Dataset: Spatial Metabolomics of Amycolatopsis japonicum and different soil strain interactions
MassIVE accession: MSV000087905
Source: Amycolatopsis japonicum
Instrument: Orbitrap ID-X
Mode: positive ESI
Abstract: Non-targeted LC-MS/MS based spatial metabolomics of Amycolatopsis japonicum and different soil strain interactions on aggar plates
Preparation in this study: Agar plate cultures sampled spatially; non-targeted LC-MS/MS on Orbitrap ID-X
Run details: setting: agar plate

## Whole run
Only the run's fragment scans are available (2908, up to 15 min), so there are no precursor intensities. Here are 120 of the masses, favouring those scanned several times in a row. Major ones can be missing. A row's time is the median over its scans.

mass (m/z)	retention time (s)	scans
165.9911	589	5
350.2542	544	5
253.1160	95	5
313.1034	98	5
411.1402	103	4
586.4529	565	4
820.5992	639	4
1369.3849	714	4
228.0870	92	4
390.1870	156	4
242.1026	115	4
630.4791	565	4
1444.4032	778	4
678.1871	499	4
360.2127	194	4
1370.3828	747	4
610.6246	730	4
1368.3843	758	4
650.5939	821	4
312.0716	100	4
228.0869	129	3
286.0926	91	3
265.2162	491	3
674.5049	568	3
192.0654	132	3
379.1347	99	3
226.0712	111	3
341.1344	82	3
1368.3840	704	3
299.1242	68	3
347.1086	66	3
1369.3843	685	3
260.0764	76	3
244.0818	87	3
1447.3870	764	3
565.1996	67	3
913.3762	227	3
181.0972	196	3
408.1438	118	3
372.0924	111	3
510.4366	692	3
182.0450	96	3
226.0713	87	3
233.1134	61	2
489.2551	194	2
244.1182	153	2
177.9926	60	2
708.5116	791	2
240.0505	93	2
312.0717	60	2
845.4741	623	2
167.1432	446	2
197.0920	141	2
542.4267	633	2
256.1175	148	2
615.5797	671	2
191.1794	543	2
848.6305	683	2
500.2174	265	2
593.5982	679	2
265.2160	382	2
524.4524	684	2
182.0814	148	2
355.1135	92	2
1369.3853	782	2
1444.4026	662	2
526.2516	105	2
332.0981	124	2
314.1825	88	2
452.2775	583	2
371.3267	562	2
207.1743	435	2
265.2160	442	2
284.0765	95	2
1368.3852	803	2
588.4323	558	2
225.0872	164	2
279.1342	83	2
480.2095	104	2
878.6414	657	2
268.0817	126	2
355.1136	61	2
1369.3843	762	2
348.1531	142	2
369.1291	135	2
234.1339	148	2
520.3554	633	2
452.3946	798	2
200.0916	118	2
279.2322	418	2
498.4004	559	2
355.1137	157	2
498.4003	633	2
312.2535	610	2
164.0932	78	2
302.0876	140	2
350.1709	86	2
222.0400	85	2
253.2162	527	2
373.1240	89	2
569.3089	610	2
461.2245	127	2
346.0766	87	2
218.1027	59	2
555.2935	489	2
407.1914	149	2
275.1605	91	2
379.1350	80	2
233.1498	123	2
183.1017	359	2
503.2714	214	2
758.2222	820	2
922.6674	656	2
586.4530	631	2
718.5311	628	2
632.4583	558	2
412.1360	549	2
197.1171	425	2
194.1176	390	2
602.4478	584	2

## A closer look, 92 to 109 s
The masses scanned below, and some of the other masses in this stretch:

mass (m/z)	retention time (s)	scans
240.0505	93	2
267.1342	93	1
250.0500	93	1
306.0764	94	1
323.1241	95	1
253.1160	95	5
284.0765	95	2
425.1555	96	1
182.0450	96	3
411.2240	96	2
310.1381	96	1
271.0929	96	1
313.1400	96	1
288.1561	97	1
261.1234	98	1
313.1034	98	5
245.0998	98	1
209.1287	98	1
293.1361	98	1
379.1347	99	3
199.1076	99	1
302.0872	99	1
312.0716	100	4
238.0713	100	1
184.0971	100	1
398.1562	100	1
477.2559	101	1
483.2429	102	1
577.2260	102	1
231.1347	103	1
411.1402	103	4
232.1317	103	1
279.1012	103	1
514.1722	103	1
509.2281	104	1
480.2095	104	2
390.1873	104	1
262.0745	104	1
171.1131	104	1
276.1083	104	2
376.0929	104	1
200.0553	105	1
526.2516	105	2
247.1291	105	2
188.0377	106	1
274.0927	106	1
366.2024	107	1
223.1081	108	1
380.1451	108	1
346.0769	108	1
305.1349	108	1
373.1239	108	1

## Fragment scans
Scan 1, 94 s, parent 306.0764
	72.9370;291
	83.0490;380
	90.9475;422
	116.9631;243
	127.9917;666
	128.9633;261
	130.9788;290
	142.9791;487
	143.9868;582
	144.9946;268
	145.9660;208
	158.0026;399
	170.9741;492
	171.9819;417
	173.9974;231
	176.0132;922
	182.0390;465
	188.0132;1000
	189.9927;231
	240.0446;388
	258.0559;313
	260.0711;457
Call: Likely iron adduct ion: FeC12H21NO3Na+. Estimated probability 0.83.

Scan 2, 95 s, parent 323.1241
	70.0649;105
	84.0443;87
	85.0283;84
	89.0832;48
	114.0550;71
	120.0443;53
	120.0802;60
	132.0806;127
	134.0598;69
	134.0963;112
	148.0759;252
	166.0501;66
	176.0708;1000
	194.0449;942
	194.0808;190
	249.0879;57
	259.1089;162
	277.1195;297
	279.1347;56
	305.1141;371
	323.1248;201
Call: Ion formula C15H19N2O6+; adduct and structure open. Estimated probability 0.98. Likely class: Carboxylic acids and derivatives.
Peaks:
  323.1248 C15H19N2O6+ (precursor)
  194.0808 C10H12NO3+
  194.0449 C9H8NO4+
  176.0708 C10H10NO2+
  166.0501 C8H8NO3+
  148.0759 C9H10NO+
  134.0963 C9H12N+
  134.0598 C8H8NO+
  132.0806 C9H10N+
  120.0802 C8H10N+
  120.0443 C7H6NO+
  114.0550 C5H8NO2+
  85.0283 C4H5O2+
  84.0443 C4H6NO+
  70.0649 C4H8N+

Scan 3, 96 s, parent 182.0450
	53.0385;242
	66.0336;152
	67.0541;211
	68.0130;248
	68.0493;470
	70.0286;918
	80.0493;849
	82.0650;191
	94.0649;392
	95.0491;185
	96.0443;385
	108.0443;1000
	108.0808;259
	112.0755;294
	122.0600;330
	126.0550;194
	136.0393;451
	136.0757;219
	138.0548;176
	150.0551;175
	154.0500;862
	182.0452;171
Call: Ion formula C8H8NO4+; adduct and structure open. Estimated probability 1.00.
Peaks:
  182.0452 C8H8NO4+ (precursor)
  154.0500 C7H8NO3+ (CO lost)
  138.0548 C7H8NO2+ (CO2 lost)
  136.0393 C7H6NO2+ (CH2O2 lost)
  126.0550 C6H8NO2+ (C2O2 lost)
  108.0443 C6H6NO+ (C2H2O3 lost)
  96.0443 C5H6NO+ (C3H2O3 lost)
  95.0491 C6H7O+ (C2HNO3 lost)
  94.0649 C6H8N+ (C2O4 lost)
  82.0650 C5H8N+ (C3O4 lost)
  80.0493 C5H6N+
  70.0286 C3H4NO+
  68.0493 C4H6N+
  68.0130 C3H2NO+
  67.0541 C5H7+
  66.0336 C4H4N+
  53.0385 C4H5+

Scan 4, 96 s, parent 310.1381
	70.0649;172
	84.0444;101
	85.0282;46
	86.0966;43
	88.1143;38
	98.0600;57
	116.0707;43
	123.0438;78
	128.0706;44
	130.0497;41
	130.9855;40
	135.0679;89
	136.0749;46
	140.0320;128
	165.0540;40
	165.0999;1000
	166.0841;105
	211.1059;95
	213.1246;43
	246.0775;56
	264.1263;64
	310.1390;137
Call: Ion C12H21N3NaO5+, likely [M+Na]+ of C12H21N3O5; structure open. Estimated probability 0.90.
Possible structures for C12H21N3O5 [M+Na]+ (probability):
  CC(=O)NCCCCC(NC(=O)CNC(C)=O)C(=O)O (in silico): 19%
  not listed: 81%
Peaks:
  310.1390 C12H21N3NaO5+ (precursor)
  211.1059 C8H16N2NaO3+ (C4H5NO2 lost)
  166.0841 C7H13NNaO2+
  165.0999 C7H14N2NaO+
  165.0540 C9H9O3+
  140.0320 C4H7NNaO3+
  136.0749 C8H10NO+
  130.0497 C5H8NO3+
  128.0706 C6H10NO2+
  123.0438 C7H7O2+
  116.0707 C5H10NO2+
  98.0600 C5H8NO+
  86.0966 C5H12N+
  85.0282 C4H5O2+
  84.0444 C4H6NO+
  70.0649 C4H8N+

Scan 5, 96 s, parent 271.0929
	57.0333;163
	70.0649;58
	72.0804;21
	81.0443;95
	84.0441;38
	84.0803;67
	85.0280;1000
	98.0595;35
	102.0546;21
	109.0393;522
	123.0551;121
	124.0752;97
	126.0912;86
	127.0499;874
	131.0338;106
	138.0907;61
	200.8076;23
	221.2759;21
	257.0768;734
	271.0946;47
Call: Ion formula C11H15N2O6+; adduct and structure open. Estimated probability 0.98.
Peaks:
  271.0946 C11H15N2O6+ (precursor)
  257.0768 C10H13N2O6+ (CH2 lost)
  138.0907 C8H12NO+
  131.0338 C5H7O4+
  127.0499 C5H7N2O2+
  126.0912 C7H12NO+
  124.0752 C7H10NO+
  123.0551 C6H7N2O+
  109.0393 C5H5N2O+
  85.0280 C4H5O2+
  84.0803 C5H10N+
  81.0443 C4H5N2+
  70.0649 C4H8N+
  57.0333 C3H5O+

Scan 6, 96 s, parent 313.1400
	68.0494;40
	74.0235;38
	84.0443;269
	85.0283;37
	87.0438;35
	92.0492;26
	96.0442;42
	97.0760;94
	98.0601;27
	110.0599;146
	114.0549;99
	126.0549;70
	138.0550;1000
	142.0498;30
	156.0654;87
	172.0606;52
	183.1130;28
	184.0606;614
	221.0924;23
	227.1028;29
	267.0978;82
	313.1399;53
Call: Ion formula C14H21N2O6+; adduct and structure open. Estimated probability 0.98.
Peaks:
  313.1399 C14H21N2O6+ (precursor)
  267.0978 C12H15N2O5+ (C2H6O lost)
  184.0606 C8H10NO4+
  172.0606 C7H10NO4+
  156.0654 C7H10NO3+
  138.0550 C7H8NO2+
  126.0549 C6H8NO2+
  114.0549 C5H8NO2+
  110.0599 C6H8NO+
  97.0760 C5H9N2+
  96.0442 C5H6NO+
  84.0443 C4H6NO+
  68.0494 C4H6N+

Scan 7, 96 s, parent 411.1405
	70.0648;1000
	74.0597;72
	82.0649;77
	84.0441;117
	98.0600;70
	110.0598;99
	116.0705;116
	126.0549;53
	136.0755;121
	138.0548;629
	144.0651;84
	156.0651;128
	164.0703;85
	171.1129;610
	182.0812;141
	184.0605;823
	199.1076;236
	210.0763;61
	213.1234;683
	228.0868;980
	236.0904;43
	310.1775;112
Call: Formula candidates: C18H23N2O9+, score 0.73; C19H27N2O4S2+, score 0.10. The first would be C18H22N2O9 as [M+H]+. If C18H23N2O9+: fragments: 236.0904 C12H14NO4+, 228.0868 C10H14NO5+, 213.1234 C10H17N2O3+, 210.0763 C10H12NO4+, 199.1076 C9H15N2O3+, 184.0605 C8H10NO4+, 182.0812 C9H12NO3+, 171.1129 C8H15N2O2+, 164.0703 C9H10NO2+, 156.0651 C7H10NO3+, 144.0651 C6H10NO3+, 138.0548 C7H8NO2+, 136.0755 C8H10NO+, 126.0549 C6H8NO2+, 116.0705 C5H10NO2+, 110.0598 C6H8NO+, 98.0600 C5H8NO+, 84.0441 C4H6NO+, 82.0649 C5H8N+, 74.0597 C3H8NO+, 70.0648 C4H8N+. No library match.

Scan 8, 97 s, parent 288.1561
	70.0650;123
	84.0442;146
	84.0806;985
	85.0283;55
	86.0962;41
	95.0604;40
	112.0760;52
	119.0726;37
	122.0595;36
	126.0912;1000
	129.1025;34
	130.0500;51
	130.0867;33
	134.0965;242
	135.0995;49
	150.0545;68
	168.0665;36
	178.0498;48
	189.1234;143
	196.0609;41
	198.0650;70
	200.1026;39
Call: Comes out with scan 4, and the two masses fit one molecule, C12H21N3O5, as [M+Na]+ there and [M+H]+ here. The ion is then C12H22N3O5+.
Possible structures for C12H21N3O5 [M+H]+ (probability):
  CC(=O)NCCCCC(NC(=O)CNC(C)=O)C(=O)O (in silico): 18%
  not listed: 82%
Peaks:
  196.0609 C9H10NO4+
  189.1234 C8H17N2O3+ (C4H5NO2 lost)
  178.0498 C9H8NO3+
  150.0545 C8H8NO2+
  134.0965 C9H12N+
  130.0500 C5H8NO3+
  126.0912 C7H12NO+
  112.0760 C6H10NO+
  86.0962 C5H12N+
  85.0283 C4H5O2+
  84.0806 C5H10N+
  84.0442 C4H6NO+
  70.0650 C4H8N+

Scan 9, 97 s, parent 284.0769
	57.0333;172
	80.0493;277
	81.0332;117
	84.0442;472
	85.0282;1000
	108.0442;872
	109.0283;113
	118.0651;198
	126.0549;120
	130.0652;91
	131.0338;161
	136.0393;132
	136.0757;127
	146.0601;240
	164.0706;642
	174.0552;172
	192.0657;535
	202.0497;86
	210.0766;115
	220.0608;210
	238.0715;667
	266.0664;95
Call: Ion formula C12H14NO7+; adduct and structure open. Estimated probability 0.99.
Peaks:
  266.0664 C12H12NO6+ (H2O lost)
  238.0715 C11H12NO5+ (CH2O2 lost)
  220.0608 C11H10NO4+ (CH2O2 + H2O lost)
  210.0766 C10H12NO4+ (C2H2O3 lost)
  202.0497 C11H8NO3+
  192.0657 C10H10NO3+ (C2H4O4 lost)
  174.0552 C10H8NO2+
  164.0706 C9H10NO2+
  146.0601 C9H8NO+
  136.0757 C8H10NO+
  136.0393 C7H6NO2+
  131.0338 C5H7O4+
  130.0652 C9H8N+
  126.0549 C6H8NO2+
  118.0651 C8H8N+
  109.0283 C6H5O2+
  108.0442 C6H6NO+
  85.0282 C4H5O2+
  84.0442 C4H6NO+
  81.0332 C5H5O+
  80.0493 C5H6N+
  57.0333 C3H5O+

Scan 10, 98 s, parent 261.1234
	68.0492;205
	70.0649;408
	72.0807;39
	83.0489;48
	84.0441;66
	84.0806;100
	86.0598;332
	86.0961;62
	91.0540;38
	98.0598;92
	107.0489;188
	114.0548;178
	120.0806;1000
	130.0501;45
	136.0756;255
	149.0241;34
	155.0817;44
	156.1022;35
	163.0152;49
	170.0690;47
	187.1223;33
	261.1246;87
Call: Ion formula C14H17N2O3+; adduct and structure open. Estimated probability 1.00. Likely class: Carboxylic acids and derivatives.
Peaks:
  261.1246 C14H17N2O3+ (precursor)
  155.0817 C7H11N2O2+
  136.0756 C8H10NO+
  130.0501 C5H8NO3+
  120.0806 C8H10N+
  114.0548 C5H8NO2+
  107.0489 C7H7O+
  98.0598 C5H8NO+
  86.0961 C5H12N+
  86.0598 C4H8NO+
  84.0806 C5H10N+
  84.0441 C4H6NO+
  83.0489 C5H7O+
  70.0649 C4H8N+
  68.0492 C4H6N+

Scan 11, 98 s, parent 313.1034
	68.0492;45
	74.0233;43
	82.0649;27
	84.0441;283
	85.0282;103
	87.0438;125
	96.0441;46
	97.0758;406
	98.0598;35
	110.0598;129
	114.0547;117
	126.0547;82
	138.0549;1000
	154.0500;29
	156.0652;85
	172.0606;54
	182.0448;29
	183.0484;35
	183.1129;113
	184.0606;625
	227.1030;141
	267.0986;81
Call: Ion formula probably C13H17N2O7+. Estimated probability 0.87. Likely class: Carboxylic acids and derivatives.
Peaks:
  227.1030 C10H15N2O4+ (C3H2O3 lost)
  184.0606 C8H10NO4+
  183.1129 C9H15N2O2+
  172.0606 C7H10NO4+
  156.0652 C7H10NO3+
  138.0549 C7H8NO2+
  126.0547 C6H8NO2+
  114.0547 C5H8NO2+
  110.0598 C6H8NO+
  97.0758 C5H9N2+
  96.0441 C5H6NO+
  87.0438 C4H7O2+
  85.0282 C4H5O2+
  84.0441 C4H6NO+
  74.0233 C2H4NO2+
  68.0492 C4H6N+

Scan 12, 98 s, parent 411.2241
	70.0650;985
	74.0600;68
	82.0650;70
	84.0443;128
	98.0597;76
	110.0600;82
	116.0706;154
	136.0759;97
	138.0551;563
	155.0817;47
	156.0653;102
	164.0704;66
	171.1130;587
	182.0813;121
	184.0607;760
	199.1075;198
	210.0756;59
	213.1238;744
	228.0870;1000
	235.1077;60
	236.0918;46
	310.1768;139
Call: By mass alone: 171.1130 C8H15N2O2+, 156.0653 C7H10NO3+, 138.0551 C7H8NO2+, 136.0759 C8H10NO+, 116.0706 C5H10NO2+, 110.0600 C6H8NO+, 98.0597 C5H8NO+, 84.0443 C4H6NO+, 82.0650 C5H8N+, 74.0600 C3H8NO+, 70.0650 C4H8N+. Often a marker: 70.0650 (proline immonium); isomers are possible. Formula candidates: C19H31N4O6+, score 0.23. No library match.

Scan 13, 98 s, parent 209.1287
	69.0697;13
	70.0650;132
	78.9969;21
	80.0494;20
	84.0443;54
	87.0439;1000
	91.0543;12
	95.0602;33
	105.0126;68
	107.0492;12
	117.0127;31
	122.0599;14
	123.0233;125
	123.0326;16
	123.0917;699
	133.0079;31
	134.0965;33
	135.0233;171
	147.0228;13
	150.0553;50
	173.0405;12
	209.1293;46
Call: Ion formula C11H17N2O2+; adduct and structure open. Estimated probability 0.97.
Peaks:
  209.1293 C11H17N2O2+ (precursor)
  150.0553 C8H8NO2+ (C3H9N lost)
  123.0917 C7H11N2+ (C4H6O2 lost)
  87.0439 C4H7O2+
  84.0443 C4H6NO+
  70.0650 C4H8N+

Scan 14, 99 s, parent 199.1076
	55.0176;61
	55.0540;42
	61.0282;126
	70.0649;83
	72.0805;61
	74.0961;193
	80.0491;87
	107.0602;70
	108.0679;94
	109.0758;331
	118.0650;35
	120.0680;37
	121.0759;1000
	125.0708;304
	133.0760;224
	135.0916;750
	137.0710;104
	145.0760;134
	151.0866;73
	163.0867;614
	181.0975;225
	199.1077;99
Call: Ion formula C9H15N2O3+; adduct and structure open. Estimated probability 1.00. Likely class: Diazines.
Peaks:
  199.1077 C9H15N2O3+ (precursor)
  181.0975 C9H13N2O2+ (H2O lost)
  163.0867 C9H11N2O+ (2 H2O lost)
  151.0866 C8H11N2O+ (CH4O2 lost)
  145.0760 C9H9N2+ (3 H2O lost)
  137.0710 C7H9N2O+ (C2H6O2 lost)
  135.0916 C8H11N2+ (CH2O2 + H2O lost)
  133.0760 C8H9N2+
  125.0708 C6H9N2O+ (C3H6O2 lost)
  121.0759 C7H9N2+ (C2H6O3 lost)
  109.0758 C6H9N2+ (C3H6O3 lost)
  107.0602 C6H7N2+ (C3H8O3 lost)
  80.0491 C5H6N+
  74.0961 C4H12N+
  72.0805 C4H10N+
  70.0649 C4H8N+
  61.0282 C2H5O2+
  55.0540 C4H7+
  55.0176 C3H3O+

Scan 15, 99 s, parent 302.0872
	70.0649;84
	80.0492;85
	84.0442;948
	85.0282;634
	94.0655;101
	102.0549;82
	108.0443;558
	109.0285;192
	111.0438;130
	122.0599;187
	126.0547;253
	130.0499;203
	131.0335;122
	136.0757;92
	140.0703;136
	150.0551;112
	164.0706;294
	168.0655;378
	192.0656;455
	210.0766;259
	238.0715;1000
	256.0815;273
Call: Ion C12H16NO8+, likely [M+H]+ of C12H15NO8; structure open. Estimated probability 0.94. Likely class: Carboxylic acids and derivatives.
Peaks:
  256.0815 C11H14NO6+ (CH2O2 lost)
  238.0715 C11H12NO5+ (CH2O2 + H2O lost)
  210.0766 C10H12NO4+ (C2H4O4 lost)
  192.0656 C10H10NO3+
  168.0655 C8H10NO3+
  164.0706 C9H10NO2+
  150.0551 C8H8NO2+
  140.0703 C7H10NO2+
  136.0757 C8H10NO+
  131.0335 C5H7O4+
  130.0499 C5H8NO3+
  126.0547 C6H8NO2+
  122.0599 C7H8NO+
  111.0438 C6H7O2+
  109.0285 C6H5O2+
  108.0443 C6H6NO+
  102.0549 C4H8NO2+
  94.0655 C6H8N+
  85.0282 C4H5O2+
  84.0442 C4H6NO+
  80.0492 C5H6N+
  70.0649 C4H8N+

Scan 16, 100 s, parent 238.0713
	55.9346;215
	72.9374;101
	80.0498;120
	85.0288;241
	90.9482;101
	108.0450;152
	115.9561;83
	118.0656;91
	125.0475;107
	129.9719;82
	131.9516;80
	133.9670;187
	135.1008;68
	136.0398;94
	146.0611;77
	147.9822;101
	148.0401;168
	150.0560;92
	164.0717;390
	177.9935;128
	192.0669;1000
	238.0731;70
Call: Ion formula C11H12NO5+; adduct and structure open. A better scan would help confirm this.

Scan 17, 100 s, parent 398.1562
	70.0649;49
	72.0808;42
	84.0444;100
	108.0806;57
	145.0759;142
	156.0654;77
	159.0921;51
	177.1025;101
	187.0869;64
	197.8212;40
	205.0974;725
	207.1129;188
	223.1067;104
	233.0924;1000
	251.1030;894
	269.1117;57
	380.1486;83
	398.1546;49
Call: Ion C17H24N3O8+, likely [M+H]+ of C17H23N3O8; structure open. Estimated probability 0.80.
Peaks:
  398.1546 C17H24N3O8+ (precursor)
  251.1030 C12H15N2O4+
  233.0924 C12H13N2O3+
  223.1067 C11H15N2O3+
  207.1129 C11H15N2O2+
  205.0974 C11H13N2O2+
  187.0869 C11H11N2O+
  177.1025 C10H13N2O+
  159.0921 C10H11N2+
  156.0654 C7H10NO3+
  145.0759 C9H9N2+
  108.0806 C7H10N+
  84.0444 C4H6NO+
  72.0808 C4H10N+
  70.0649 C4H8N+

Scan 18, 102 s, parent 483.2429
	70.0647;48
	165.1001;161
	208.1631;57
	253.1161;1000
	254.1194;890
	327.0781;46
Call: Ion formula C20H36N4NaO8+; adduct and structure open. A better scan would help confirm this. Estimated probability 0.98.
Peaks:
  327.0781 C11H16N2NaO8+
  253.1161 C10H18N2NaO4+
  165.1001 C7H14N2NaO+
  70.0647 C4H8N+

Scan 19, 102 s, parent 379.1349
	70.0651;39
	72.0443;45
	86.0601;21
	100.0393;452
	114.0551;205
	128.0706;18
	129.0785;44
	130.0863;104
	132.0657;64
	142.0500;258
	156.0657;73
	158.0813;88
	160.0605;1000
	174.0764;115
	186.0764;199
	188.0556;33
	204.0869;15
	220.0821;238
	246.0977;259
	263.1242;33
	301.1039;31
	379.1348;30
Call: Ion C14H23N2O10+, likely [M+H]+ of C14H22N2O10; structure open. Estimated probability 0.98. Likely class: Carboxylic acids and derivatives.
Peaks:
  379.1348 C14H23N2O10+ (precursor)
  246.0977 C10H16NO6+
  220.0821 C8H14NO6+
  186.0764 C8H12NO4+
  174.0764 C7H12NO4+
  160.0605 C6H10NO4+
  158.0813 C7H12NO3+
  156.0657 C7H10NO3+
  142.0500 C6H8NO3+
  132.0657 C5H10NO3+
  130.0863 C6H12NO2+
  114.0551 C5H8NO2+
  100.0393 C4H6NO2+
  72.0443 C3H6NO+

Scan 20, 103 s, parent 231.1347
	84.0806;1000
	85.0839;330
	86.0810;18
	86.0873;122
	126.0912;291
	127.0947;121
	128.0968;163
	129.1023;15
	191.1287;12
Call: Likely N,N'-Diacetyl-lysine, CC(=O)NCCCCC(NC(C)=O)C(=O)O (C10H18N2O4, [M+H]+). Estimated probability 0.75.
Possible structures for C10H18N2O4 [M+H]+ (probability):
  N,N'-Diacetyl-lysine, CC(=O)NCCCCC(NC(C)=O)C(=O)O: 75%
  not listed: 25%
Peaks:
  126.0912 C7H12NO+
  84.0806 C5H10N+

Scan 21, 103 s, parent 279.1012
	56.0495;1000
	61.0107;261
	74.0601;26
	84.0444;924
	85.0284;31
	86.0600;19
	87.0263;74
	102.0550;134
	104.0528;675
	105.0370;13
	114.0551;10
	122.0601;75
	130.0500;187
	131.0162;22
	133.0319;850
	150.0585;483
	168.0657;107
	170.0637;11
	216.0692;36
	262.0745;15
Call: [M+H]+, C10H18N2O5S, CSCCC(N=C(O)CCC(N)C(=O)O)C(=O)O, gamma-Glutamylmethionine [level 2]. Compound class: Carboxylic acids and derivatives.
Peaks:
  170.0637 C8H12NOS+
  168.0657 C8H10NO3+
  150.0585 C5H12NO2S+
  133.0319 C5H9O2S+ (piece *C(CCSC)C(=O)O)
  130.0500 C5H8NO3+
  122.0601 C7H8NO+
  104.0528 C4H10NS+
  102.0550 C4H8NO2+ (piece *CCC(N)C(=O)O)
  87.0263 C4H7S+
  84.0444 C4H6NO+
  61.0107 C2H5S+
  56.0495 C3H6N+

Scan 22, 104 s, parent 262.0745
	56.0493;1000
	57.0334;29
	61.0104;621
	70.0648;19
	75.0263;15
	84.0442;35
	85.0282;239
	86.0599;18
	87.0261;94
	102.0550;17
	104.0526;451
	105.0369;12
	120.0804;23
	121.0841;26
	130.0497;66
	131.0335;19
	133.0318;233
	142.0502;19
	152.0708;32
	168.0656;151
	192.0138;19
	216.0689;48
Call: Ion formula C10H16NO5S+; adduct and structure open. Estimated probability 0.99. Likely class: Carboxylic acids and derivatives.
Peaks:
  216.0689 C9H14NO3S+ (CH2O2 lost)
  168.0656 C8H10NO3+ (C2H6O2S lost)
  133.0318 C5H9O2S+
  130.0497 C5H8NO3+
  104.0526 C4H10NS+
  87.0261 C4H7S+
  85.0282 C4H5O2+
  61.0104 C2H5S+
  56.0493 C3H6N+

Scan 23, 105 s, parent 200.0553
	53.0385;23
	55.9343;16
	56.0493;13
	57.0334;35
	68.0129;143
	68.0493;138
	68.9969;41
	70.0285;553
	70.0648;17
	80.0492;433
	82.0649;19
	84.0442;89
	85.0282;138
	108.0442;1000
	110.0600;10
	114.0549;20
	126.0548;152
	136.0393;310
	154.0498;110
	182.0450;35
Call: Ion C8H10NO5+, likely [M+H]+ of C8H9NO5; structure open. Estimated probability 0.96.
Possible structures for C8H9NO5 [M+H]+ (probability):
  Clavulanic acid, O=C(O)C1C(=CCO)OC2CC(=O)N21: 36%
  2-[6-(carboxymethyl)-2H-1,4-oxazin-3-yl]acetic acid, O=C(O)CC1=CN=C(CC(=O)O)CO1: 14%
  2-(prop-2-ynoylamino)pentanedioic acid, C#CC(=O)NC(CCC(=O)O)C(=O)O: 9%
  O=CC=C1NC(CCC(=O)O)C(=O)O1: 7%
  not listed: 34%
Peaks:
  154.0498 C7H8NO3+ (CH2O2 lost)
  136.0393 C7H6NO2+ (CH2O2 + H2O lost)
  126.0548 C6H8NO2+ (C2H2O3 lost)
  108.0442 C6H6NO+ (C2H4O4 lost)
  85.0282 C4H5O2+
  84.0442 C4H6NO+
  80.0492 C5H6N+
  70.0285 C3H4NO+
  68.9969 C3HO2+
  68.0493 C4H6N+
  68.0129 C3H2NO+

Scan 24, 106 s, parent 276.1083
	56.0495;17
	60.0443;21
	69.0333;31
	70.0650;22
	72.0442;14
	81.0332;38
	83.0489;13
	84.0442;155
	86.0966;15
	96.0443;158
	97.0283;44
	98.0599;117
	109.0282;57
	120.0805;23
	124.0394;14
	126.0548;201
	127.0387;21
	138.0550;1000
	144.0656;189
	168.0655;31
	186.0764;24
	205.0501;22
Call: Ion formula C11H18NO7+; adduct and structure open. Estimated probability 1.00. Likely class: Organooxygen compounds.
Peaks:
  144.0656 C6H10NO3+
  138.0550 C7H8NO2+
  126.0548 C6H8NO2+
  109.0282 C6H5O2+
  98.0599 C5H8NO+
  97.0283 C5H5O2+
  96.0443 C5H6NO+
  84.0442 C4H6NO+

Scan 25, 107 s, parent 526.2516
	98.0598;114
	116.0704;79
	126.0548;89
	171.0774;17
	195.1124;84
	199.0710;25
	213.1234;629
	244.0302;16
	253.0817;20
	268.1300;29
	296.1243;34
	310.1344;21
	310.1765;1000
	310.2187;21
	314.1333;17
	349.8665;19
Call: Ion C23H36N5O9+, likely [M+H]+ of C23H35N5O9; structure open. Estimated probability 1.00. Likely class: Polypeptides.
Possible structures for C23H35N5O9 [M+H]+ (probability):
  CC(O)C(NC(=O)C(N)CC(=O)O)C(=O)N1CCCC1C(=O)N1CCCC1C(=O)N1CCCC1C(=O)O (in silico): 7%
  NC(CCC(=O)O)C(=O)NC(CO)C(=O)N1CCCC1C(=O)N1CCCC1C(=O)N1CCCC1C(=O)O: 3%
  NC(CO)C(=O)NC(CCC(=O)O)C(=O)N1CCCC1C(=O)N1CCCC1C(=O)N1CCCC1C(=O)O (in silico): 3%
  not listed: 87%
Peaks:
  310.1765 C15H24N3O4+
  213.1234 C10H17N2O3+
  195.1124 C10H15N2O2+
  126.0548 C6H8NO2+
  116.0704 C5H10NO2+
  98.0598 C5H8NO+

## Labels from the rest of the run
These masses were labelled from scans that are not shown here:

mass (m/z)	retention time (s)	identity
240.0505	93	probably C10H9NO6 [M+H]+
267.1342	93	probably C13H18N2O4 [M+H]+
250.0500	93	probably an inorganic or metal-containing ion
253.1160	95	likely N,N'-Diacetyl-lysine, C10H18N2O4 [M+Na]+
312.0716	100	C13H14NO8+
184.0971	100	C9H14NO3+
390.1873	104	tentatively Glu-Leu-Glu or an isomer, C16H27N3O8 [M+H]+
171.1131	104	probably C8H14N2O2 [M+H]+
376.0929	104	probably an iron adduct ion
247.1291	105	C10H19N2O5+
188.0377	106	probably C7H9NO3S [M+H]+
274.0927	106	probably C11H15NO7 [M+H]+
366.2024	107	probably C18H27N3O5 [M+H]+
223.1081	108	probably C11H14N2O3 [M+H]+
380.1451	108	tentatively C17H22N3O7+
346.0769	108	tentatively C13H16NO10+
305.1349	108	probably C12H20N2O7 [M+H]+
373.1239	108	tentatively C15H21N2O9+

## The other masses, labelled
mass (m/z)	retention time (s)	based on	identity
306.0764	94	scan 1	probably an iron adduct ion
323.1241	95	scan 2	C15H19N2O6+
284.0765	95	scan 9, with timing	probably [M+H-H2O]+ of the molecule that gives 302.0872 (C12H15NO8)
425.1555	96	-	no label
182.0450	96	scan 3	C8H8NO4+
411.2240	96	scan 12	no label
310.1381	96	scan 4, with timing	probably [M+Na]+ of the molecule that gives 288.1561 (C12H21N3O5)
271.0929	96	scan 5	C11H15N2O6+
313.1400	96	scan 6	C14H21N2O6+
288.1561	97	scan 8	probably C12H21N3O5 [M+H]+
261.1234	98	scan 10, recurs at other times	C14H17N2O3+ (perhaps background, or a peak's tail)
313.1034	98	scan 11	tentatively C13H17N2O7+
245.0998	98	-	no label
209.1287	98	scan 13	C11H17N2O2+
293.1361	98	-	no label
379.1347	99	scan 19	probably C14H22N2O10 [M+H]+
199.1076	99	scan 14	C9H15N2O3+
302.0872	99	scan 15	probably C12H15NO8 [M+H]+
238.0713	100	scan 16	probably C11H12NO5+
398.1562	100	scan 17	probably C17H23N3O8 [M+H]+
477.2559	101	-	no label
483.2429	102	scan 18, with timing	probably [2M+Na]+ of the molecule that gives 231.1347 (likely N,N'-Diacetyl-lysine)
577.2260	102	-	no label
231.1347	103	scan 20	likely N,N'-Diacetyl-lysine, C10H18N2O4 [M+H]+
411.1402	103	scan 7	no label
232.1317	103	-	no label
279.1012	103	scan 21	putatively gamma-Glutamylmethionine, C10H18N2O5S [M+H]+
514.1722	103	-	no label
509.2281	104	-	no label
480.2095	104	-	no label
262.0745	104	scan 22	C10H16NO5S+
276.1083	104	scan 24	C11H18NO7+
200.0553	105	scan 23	probably C8H9NO5 [M+H]+
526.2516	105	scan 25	probably C23H35N5O9 [M+H]+

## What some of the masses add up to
- At 97 s, 2 masses probably come from one molecule, C12H21N3O5: 288.1561 [M+H]+ and 310.1381 [M+Na]+.
- At 99 s, 2 masses probably come from one molecule, C12H15NO8: 302.0872 [M+H]+ and 284.0765 [M+H-H2O]+.
- At 103 s, 2 masses probably come from one molecule, likely N,N'-Diacetyl-lysine (C10H18N2O4): 231.1347 [M+H]+ and 483.2429 [2M+Na]+.